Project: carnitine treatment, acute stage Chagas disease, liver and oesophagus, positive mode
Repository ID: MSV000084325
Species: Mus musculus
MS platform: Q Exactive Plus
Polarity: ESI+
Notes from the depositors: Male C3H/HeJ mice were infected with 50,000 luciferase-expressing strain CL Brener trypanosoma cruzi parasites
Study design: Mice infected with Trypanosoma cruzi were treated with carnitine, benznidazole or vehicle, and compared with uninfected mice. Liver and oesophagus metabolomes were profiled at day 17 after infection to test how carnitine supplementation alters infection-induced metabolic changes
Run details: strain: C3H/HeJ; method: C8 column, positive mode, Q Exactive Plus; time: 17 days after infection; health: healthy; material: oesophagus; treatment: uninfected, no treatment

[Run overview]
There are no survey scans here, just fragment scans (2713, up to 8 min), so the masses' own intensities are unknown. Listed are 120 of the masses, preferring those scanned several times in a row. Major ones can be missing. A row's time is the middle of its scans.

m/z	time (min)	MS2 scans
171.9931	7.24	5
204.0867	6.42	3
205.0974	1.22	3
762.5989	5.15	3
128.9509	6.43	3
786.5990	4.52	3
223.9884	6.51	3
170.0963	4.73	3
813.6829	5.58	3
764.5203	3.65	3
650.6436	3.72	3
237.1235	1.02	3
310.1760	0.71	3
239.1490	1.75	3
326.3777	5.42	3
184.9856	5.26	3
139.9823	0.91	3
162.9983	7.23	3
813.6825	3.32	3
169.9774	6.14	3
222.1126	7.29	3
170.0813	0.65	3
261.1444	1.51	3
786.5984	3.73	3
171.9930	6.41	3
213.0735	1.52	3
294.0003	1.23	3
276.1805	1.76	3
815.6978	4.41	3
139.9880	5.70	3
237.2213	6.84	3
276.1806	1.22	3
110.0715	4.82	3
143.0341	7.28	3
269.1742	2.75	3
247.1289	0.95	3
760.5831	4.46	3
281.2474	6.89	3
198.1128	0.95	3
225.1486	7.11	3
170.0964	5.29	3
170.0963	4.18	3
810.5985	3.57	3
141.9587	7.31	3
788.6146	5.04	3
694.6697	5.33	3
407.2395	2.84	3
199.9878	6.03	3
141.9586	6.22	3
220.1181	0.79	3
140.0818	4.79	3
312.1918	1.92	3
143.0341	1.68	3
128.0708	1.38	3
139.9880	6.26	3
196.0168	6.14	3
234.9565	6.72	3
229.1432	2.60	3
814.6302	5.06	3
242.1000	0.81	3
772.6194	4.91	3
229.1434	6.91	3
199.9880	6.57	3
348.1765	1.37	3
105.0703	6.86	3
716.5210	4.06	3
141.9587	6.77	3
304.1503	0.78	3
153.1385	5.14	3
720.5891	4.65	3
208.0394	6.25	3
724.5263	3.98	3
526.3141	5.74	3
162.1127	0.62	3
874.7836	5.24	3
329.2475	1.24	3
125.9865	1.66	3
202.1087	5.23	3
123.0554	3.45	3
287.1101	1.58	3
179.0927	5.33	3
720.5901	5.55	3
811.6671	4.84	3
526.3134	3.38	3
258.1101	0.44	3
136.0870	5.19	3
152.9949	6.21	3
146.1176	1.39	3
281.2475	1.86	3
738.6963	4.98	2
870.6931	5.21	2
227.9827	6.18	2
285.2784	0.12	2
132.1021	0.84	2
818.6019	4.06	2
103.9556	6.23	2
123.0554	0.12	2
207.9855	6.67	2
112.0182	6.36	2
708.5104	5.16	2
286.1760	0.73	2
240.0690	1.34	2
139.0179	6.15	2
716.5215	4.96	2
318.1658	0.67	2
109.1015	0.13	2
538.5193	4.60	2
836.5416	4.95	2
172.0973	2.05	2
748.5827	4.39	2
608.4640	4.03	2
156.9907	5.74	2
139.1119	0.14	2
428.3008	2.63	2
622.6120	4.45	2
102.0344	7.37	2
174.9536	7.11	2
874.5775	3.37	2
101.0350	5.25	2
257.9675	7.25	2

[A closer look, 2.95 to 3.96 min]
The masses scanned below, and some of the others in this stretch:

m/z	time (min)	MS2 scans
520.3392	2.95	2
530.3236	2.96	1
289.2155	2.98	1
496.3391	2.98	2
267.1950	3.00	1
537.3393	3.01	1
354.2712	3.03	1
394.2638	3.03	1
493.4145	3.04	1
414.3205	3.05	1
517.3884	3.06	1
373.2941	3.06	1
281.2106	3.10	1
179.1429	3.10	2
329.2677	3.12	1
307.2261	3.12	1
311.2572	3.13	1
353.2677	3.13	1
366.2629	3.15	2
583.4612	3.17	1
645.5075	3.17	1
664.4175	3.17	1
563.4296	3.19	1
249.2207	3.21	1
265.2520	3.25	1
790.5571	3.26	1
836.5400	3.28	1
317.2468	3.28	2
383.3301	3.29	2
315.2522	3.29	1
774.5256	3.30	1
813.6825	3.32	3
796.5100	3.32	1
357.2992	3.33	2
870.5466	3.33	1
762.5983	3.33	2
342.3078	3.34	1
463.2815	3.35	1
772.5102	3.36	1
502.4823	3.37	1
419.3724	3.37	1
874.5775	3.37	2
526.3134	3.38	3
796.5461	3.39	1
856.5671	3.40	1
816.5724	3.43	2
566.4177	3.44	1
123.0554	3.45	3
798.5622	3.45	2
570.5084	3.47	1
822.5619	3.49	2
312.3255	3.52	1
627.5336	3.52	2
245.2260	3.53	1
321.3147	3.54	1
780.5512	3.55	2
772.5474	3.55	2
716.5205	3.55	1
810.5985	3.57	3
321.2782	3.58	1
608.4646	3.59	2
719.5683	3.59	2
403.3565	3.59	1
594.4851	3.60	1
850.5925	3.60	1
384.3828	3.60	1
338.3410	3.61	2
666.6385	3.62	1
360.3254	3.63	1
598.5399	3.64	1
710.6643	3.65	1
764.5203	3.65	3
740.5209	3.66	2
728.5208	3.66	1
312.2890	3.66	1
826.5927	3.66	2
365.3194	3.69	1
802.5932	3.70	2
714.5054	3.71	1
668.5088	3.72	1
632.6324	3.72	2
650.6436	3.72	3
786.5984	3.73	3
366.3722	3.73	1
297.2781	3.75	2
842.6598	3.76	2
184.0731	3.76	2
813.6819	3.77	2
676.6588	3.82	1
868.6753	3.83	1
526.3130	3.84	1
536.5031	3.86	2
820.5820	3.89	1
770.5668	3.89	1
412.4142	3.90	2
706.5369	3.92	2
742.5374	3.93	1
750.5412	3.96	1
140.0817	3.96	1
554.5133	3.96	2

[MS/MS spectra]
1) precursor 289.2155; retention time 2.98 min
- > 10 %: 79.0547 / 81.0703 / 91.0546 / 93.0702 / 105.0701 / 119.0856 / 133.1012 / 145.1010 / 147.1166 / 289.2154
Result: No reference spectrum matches. No formula scored well. By mass alone: 133.1012 C10H13+, 119.0856 C9H11+, 105.0701 C8H9+, 93.0702 C7H9+, 91.0546 C7H7+.

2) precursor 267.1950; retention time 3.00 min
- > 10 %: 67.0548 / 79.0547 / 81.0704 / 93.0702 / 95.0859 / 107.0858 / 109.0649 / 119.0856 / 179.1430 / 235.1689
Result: Tentatively the lipid FA 15:3;O methyl ester (C16H26O3, [M+H]+).

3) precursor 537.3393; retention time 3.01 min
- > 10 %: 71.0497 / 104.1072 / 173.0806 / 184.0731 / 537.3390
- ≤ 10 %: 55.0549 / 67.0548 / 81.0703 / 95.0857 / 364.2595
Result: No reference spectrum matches. No formula scored well. By mass alone: 104.1072 C5H14NO+, 81.0703 C6H9+, 71.0497 C4H7O+, 67.0548 C5H7+, 55.0549 C4H7+.

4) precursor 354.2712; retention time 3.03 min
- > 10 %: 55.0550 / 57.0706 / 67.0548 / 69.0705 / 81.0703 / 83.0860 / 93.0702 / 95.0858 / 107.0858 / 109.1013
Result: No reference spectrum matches. No formula scored well. By mass alone: 95.0858 C7H11+, 93.0702 C7H9+, 81.0703 C6H9+, 69.0705 C5H9+, 67.0548 C5H7+.

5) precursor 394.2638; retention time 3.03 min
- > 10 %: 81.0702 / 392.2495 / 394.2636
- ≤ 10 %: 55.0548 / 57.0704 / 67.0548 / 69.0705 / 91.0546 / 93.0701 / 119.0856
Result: Tentative composition C21H38NaO5+. What was isolated is the M+1 isotope of that ion.

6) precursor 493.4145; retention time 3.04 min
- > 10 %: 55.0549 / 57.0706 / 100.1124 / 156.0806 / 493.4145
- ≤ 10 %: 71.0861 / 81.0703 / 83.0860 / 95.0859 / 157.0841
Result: Ion C33H53N2O+, likely [M]+ of C33H53N2O; structure open.

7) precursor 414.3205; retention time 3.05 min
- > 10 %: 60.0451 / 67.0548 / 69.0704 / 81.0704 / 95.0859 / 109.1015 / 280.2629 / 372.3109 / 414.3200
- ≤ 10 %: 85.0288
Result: Tentative composition C23H44NO5+.

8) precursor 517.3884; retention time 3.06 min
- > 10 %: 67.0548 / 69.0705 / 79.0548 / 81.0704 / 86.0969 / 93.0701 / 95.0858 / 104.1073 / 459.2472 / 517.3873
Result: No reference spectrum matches. No formula scored well. By mass alone: 104.1073 C5H14NO+, 95.0858 C7H11+, 86.0969 C5H12N+, 81.0704 C6H9+, 67.0548 C5H7+.

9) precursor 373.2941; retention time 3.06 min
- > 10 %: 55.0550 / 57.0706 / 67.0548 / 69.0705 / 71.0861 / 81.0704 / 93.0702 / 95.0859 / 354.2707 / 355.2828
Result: Tentatively the lipid MG 18:1;O (C21H40O5, [M+H]+).

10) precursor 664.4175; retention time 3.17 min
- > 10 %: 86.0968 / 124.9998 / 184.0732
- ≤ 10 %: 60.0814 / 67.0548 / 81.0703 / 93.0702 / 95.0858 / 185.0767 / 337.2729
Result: Tentative composition C33H63NO10P+.

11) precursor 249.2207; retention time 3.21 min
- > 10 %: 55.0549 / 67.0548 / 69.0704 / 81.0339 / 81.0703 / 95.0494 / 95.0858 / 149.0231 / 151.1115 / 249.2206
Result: The ion is C17H29O+.

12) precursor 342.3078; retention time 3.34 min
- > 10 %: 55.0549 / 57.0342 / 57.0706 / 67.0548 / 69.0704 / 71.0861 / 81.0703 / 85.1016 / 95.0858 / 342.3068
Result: Tentatively the lipid MG 18:0 (C21H42O4, [M+H-H2O]+). What was isolated is the M+1 isotope of that ion.

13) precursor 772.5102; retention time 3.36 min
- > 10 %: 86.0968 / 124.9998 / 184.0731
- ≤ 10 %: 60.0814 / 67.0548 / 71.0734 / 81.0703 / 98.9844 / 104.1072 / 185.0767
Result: Tentative composition C41H75NO10P+.

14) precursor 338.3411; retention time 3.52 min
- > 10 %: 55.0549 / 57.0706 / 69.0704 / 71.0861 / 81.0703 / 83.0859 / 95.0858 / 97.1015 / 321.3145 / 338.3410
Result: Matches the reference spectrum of FA 22:1 amide: C22H43NO, ion [M+H]+.

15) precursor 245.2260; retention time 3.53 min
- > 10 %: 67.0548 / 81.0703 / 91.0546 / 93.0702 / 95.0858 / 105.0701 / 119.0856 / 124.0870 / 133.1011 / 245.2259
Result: The ion is C18H29+.

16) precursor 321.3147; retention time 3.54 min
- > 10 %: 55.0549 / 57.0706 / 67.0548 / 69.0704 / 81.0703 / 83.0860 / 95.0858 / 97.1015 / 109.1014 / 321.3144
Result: Comes out with scan 14, and the two masses fit one molecule, C22H43NO, as [M+H]+ there and [M+H-NH3]+ here. The ion is then C22H41O+.

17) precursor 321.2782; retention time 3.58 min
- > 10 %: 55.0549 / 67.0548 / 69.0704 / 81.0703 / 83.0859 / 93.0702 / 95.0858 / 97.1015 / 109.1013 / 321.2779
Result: Tentatively the lipid FA 20:2;O methyl ester (C21H38O3, [M+H-H2O]+).

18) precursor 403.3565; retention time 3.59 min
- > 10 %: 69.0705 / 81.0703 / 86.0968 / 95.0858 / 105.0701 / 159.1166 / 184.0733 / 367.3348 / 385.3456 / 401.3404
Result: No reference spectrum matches. No formula scored well. By mass alone: 159.1166 C12H15+, 105.0701 C8H9+, 95.0858 C7H11+, 81.0703 C6H9+, 69.0705 C5H9+.

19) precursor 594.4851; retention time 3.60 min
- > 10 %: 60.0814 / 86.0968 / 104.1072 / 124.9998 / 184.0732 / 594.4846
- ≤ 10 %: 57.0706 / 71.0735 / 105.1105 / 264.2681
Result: Probably LPC O-24:0, C32H68NO6P, as [M+H]+.

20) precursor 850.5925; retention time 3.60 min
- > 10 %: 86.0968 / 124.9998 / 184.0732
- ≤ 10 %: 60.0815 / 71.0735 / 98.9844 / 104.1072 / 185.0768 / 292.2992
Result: Tentatively the lipid PC 40:6;O (C48H84NO9P, [M+H]+).

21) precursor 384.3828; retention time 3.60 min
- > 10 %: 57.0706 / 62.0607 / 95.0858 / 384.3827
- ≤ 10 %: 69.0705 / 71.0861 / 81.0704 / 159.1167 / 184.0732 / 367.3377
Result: N-acylethanolamine; NAE 22:0; C24H49NO2; [M+H]+.

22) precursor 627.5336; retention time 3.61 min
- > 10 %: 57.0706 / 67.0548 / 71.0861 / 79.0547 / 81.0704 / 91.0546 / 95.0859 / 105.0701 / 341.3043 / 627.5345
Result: Tentative composition C41H71O4+.

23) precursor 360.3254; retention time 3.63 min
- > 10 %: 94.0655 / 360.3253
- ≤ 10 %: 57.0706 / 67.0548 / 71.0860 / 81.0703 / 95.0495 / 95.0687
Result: Ion C24H42NO+, likely [M+H]+ of C24H41NO; structure open.
Chance of each structure for C24H41NO [M+H]+: N-phenyloctadecanamide, CCCCCCCCCCCCCCCCCC(=O)Nc1ccccc1 0.33; not listed 0.67

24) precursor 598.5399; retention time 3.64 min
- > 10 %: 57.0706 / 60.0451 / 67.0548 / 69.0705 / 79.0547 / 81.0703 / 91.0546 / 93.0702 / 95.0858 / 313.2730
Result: The ion is C36H72NO5+. This scan alone may not settle the call.

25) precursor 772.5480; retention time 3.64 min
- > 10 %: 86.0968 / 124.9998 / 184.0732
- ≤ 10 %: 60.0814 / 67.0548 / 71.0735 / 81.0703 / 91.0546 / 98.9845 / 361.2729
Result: Probably PC 34:3;O, C42H78NO9P, as [M+H]+.

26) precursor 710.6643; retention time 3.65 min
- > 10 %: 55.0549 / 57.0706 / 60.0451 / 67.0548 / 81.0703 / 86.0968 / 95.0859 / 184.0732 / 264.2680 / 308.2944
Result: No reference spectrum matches. No formula scored well. By mass alone: 95.0859 C7H11+, 86.0968 C5H12N+, 81.0703 C6H9+, 67.0548 C5H7+, 60.0451 C2H6NO+.

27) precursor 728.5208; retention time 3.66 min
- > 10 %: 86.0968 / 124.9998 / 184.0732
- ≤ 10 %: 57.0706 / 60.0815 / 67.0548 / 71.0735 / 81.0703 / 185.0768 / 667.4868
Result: Ion C40H75NO8P+, likely [M+H]+ of C40H74NO8P; structure open.

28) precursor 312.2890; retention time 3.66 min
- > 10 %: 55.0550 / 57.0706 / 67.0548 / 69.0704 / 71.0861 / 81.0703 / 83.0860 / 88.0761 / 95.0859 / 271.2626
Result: Tentative composition C19H38NO2+.

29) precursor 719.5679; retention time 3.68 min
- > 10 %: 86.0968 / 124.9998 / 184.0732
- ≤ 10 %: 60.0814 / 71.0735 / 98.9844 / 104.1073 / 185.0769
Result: Ion C39H80N2O7P+, likely [M+H]+ of C39H79N2O7P; structure open.

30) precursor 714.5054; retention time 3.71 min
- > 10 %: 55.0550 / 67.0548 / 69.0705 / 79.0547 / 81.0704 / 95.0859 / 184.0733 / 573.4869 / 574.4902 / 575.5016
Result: The ion is C39H73NO8P+.

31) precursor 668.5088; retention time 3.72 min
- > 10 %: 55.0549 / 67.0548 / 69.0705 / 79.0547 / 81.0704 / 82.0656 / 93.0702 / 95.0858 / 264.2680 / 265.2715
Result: Fragments are those of a hexosylceramide. Mass fits HexCer 18:1;O2/14:2, C38H69NO8, as [M+H]+.

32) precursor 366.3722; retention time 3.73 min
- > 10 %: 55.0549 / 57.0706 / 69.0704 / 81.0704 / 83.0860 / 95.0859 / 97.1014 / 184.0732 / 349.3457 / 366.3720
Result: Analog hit: FA 18:1 amide | [M+H]+ | delta +84.0939 | +C6H12. So [M+H]+ of C24H47NO. Most simply C6H12 more (longer chain), position undetermined. The scaffold is a hypothesis.

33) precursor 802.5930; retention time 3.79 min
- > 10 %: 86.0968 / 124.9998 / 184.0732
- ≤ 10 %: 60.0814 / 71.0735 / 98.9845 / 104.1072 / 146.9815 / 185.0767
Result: Lipid PC 36:2;O (C44H84NO9P, [M+H]+); chains and positions are not fixed.

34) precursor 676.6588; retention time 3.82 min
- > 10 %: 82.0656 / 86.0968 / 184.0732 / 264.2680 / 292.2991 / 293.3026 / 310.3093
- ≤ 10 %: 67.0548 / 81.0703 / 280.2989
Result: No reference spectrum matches. No formula scored well. By mass alone: 86.0968 C5H12N+, 82.0656 C5H8N+, 81.0703 C6H9+, 67.0548 C5H7+.

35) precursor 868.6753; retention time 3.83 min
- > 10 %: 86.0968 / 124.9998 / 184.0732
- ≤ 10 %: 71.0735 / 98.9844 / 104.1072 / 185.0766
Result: PC 42:3, C50H94NO8P, [M+H]+; phosphatidylcholine by its class-specific fragments.

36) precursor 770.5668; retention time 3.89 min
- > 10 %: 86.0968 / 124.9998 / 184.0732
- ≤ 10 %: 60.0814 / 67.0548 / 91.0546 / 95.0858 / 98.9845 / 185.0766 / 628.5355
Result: The ion is C43H81NO8P+.

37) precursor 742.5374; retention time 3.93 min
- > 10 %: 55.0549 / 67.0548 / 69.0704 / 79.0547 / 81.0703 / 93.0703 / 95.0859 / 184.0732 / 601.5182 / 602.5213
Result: The ion is C39H78NNaO8P+. Class: Glycerophospholipids. This ion alone may not settle the call.

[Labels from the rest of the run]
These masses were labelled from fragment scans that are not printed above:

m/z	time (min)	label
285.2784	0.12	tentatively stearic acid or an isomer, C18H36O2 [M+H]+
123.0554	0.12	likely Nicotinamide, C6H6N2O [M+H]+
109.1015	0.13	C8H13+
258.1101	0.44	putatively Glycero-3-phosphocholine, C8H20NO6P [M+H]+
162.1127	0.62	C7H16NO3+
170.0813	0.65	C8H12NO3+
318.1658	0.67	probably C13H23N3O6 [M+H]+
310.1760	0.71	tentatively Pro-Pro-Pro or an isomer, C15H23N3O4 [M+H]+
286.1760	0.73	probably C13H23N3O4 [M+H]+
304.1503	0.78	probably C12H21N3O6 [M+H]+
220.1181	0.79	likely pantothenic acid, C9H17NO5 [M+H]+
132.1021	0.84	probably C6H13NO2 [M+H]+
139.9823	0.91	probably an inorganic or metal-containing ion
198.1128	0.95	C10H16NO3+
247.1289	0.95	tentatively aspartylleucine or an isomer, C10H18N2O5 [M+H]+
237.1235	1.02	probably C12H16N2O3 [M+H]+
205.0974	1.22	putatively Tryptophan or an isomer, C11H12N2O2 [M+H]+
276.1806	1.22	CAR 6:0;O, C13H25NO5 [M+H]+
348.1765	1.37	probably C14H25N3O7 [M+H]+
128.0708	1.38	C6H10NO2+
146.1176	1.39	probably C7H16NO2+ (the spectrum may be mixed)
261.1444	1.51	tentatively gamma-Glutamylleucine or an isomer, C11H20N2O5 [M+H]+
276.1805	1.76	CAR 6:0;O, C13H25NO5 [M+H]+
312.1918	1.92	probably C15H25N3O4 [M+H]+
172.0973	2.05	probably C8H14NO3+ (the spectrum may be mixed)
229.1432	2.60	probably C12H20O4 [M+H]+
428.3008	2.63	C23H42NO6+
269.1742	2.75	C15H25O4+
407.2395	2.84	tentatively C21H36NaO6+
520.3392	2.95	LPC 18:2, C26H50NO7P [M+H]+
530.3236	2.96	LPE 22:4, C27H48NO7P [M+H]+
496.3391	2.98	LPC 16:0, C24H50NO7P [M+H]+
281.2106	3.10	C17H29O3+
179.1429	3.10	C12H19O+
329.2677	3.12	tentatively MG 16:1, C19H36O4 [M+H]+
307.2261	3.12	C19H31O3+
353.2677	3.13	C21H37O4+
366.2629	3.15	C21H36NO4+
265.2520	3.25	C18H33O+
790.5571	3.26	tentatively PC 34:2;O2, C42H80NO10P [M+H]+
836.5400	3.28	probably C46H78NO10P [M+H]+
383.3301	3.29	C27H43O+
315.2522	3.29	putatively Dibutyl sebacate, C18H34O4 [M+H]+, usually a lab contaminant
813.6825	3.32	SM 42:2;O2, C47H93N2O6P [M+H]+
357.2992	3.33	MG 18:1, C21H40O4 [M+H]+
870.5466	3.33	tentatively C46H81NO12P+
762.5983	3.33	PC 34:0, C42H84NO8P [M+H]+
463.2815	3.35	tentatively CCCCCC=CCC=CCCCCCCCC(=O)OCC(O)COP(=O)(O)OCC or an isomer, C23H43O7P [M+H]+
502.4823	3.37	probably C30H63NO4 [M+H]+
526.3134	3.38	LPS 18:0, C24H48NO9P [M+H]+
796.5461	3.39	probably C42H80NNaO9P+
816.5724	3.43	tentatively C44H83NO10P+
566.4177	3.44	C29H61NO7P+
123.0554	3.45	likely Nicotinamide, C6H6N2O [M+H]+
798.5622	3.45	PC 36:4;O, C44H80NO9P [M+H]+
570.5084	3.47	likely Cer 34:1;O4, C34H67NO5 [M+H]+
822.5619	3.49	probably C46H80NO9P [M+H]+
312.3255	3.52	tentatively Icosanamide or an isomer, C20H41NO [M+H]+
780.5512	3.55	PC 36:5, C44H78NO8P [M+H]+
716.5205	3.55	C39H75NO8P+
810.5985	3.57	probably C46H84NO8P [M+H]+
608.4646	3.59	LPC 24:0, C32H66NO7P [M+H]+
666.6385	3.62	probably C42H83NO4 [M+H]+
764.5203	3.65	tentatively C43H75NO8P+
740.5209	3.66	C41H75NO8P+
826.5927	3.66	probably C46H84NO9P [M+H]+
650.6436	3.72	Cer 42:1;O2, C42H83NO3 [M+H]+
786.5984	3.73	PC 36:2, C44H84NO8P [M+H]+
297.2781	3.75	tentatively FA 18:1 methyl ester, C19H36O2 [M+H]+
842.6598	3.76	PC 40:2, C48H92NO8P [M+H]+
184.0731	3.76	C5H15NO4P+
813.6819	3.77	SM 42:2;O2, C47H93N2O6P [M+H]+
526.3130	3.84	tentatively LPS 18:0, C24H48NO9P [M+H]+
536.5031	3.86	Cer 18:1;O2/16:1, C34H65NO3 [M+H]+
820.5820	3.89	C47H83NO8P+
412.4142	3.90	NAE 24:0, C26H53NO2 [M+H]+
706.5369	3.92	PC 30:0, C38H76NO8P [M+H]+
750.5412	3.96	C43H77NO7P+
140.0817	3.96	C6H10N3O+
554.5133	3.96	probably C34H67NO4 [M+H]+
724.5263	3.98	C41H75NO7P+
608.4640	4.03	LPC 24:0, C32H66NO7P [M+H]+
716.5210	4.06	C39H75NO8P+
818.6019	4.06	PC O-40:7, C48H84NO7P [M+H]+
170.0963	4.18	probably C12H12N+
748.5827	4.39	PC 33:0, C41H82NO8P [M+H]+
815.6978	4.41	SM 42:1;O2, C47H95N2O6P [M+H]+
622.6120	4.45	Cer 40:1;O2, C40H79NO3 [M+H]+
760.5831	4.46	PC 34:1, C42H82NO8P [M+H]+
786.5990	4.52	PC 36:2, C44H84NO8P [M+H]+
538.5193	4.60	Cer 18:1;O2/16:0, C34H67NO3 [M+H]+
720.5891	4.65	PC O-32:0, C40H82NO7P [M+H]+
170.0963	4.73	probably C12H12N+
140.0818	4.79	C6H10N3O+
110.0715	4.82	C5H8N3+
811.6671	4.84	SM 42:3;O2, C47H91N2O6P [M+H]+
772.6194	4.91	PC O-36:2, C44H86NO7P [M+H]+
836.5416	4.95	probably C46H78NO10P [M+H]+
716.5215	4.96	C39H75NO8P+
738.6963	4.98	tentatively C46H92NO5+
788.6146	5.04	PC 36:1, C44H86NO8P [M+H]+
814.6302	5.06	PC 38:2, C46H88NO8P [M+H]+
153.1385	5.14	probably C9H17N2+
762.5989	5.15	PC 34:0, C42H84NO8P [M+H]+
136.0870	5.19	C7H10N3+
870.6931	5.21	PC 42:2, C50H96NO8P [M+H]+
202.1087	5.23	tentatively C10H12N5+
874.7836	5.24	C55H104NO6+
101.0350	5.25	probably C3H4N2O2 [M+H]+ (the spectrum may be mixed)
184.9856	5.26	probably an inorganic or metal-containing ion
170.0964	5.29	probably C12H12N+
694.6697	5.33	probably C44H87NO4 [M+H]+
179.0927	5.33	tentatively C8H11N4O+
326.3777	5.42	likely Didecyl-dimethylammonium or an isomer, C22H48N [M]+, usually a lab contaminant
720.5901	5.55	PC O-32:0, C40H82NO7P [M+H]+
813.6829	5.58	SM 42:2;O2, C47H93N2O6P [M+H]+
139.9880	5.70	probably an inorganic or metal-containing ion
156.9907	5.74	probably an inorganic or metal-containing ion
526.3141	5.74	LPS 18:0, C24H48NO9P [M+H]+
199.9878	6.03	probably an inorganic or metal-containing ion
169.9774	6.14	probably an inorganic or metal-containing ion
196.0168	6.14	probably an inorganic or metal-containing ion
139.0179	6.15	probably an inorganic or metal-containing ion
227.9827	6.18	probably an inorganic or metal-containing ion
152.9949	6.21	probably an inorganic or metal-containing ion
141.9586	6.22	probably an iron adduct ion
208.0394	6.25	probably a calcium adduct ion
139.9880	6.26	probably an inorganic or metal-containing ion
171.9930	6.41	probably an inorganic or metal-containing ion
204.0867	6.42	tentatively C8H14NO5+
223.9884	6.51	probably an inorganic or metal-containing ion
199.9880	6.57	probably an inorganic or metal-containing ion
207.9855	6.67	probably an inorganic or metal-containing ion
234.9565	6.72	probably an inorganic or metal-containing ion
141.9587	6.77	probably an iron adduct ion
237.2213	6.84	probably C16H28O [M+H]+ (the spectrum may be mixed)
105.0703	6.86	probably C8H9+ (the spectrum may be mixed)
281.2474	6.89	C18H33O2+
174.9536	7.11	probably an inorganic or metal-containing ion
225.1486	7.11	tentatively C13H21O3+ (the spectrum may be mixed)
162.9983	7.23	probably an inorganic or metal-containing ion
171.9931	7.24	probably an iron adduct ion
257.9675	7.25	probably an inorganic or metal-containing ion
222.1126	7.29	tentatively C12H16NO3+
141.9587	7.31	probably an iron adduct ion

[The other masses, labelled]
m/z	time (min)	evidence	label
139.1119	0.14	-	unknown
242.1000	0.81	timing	probably [M+Na]+ of the molecule that gives 220.1181 (likely pantothenic acid)
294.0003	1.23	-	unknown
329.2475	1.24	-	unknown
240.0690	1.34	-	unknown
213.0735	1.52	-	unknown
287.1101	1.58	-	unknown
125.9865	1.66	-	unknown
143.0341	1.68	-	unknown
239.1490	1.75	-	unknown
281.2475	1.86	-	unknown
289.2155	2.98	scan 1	unknown
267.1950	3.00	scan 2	tentatively FA 15:3;O methyl ester, C16H26O3 [M+H]+
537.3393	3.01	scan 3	unknown
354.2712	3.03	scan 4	unknown
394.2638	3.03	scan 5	perhaps an isotope peak of C21H38NaO5+
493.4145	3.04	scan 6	probably C33H53N2O [M]+
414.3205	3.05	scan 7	tentatively C23H44NO5+
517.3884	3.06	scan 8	unknown
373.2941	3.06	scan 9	tentatively MG 18:1;O, C21H40O5 [M+H]+
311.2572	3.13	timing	probably [M+H-H2O]+ of the molecule that gives 329.2677 (tentatively MG 16:1)
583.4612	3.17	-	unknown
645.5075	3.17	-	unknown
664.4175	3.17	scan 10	tentatively C33H63NO10P+
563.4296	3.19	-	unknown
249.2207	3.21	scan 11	C17H29O+
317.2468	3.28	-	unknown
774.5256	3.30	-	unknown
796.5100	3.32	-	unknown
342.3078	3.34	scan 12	perhaps an isotope peak of C21H41O3+
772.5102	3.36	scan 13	tentatively C41H75NO10P+
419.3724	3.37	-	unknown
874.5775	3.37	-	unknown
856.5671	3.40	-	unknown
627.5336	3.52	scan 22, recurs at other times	tentatively C41H71O4+ (perhaps background, or a peak's tail)
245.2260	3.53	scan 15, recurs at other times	C18H29+ (perhaps background, or a peak's tail)
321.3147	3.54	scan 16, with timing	probably [M+H-NH3]+ of the molecule that gives 338.3410 (putatively FA 22:1 amide), usually a lab contaminant
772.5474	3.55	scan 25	likely PC 34:3;O, C42H78NO9P [M+H]+
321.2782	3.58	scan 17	tentatively FA 20:2;O methyl ester, C21H38O3 [M+H-H2O]+
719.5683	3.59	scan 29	probably C39H79N2O7P [M+H]+
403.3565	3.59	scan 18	unknown
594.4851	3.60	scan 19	likely LPC O-24:0, C32H68NO6P [M+H]+
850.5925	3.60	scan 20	tentatively PC 40:6;O, C48H84NO9P [M+H]+
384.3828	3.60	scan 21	NAE 22:0, C24H49NO2 [M+H]+
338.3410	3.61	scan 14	putatively FA 22:1 amide, C22H43NO [M+H]+, usually a lab contaminant
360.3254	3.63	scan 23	probably C24H41NO [M+H]+
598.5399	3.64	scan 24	probably C36H72NO5+
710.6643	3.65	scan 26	unknown
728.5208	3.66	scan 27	probably C40H74NO8P [M+H]+
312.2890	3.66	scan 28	tentatively C19H38NO2+
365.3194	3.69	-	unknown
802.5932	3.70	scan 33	PC 36:2;O, C44H84NO9P [M+H]+
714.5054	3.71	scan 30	C39H73NO8P+
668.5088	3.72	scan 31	HexCer 18:1;O2/14:2, C38H69NO8 [M+H]+
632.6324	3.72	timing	probably [M+H-H2O]+ of the molecule that gives 650.6436 (Cer 42:1;O2)
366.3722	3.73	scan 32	probably C24H47NO [M+H]+
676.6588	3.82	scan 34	unknown
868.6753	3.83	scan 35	PC 42:3, C50H94NO8P [M+H]+
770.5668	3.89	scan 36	C43H81NO8P+
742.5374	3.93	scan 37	probably C39H78NNaO8P+
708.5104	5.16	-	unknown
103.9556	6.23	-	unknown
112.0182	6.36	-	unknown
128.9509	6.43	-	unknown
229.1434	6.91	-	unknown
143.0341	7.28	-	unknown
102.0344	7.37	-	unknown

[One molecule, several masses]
- At 0.79 min, 2 masses probably come from one molecule, likely pantothenic acid (C9H17NO5): 220.1181 [M+H]+ and 242.1000 [M+Na]+.
- At 3.12 min, 2 masses probably come from one molecule, tentatively MG 16:1 (C19H36O4): 329.2677 [M+H]+ and 311.2572 [M+H-H2O]+.
- At 3.61 min, 2 masses probably come from one molecule, putatively FA 22:1 amide (C22H43NO), usually a lab contaminant: 338.3410 [M+H]+ and 321.3147 [M+H-NH3]+.
- At 3.72 min, 2 masses probably come from one molecule, Cer 42:1;O2 (C42H83NO3): 650.6436 [M+H]+ and 632.6324 [M+H-H2O]+.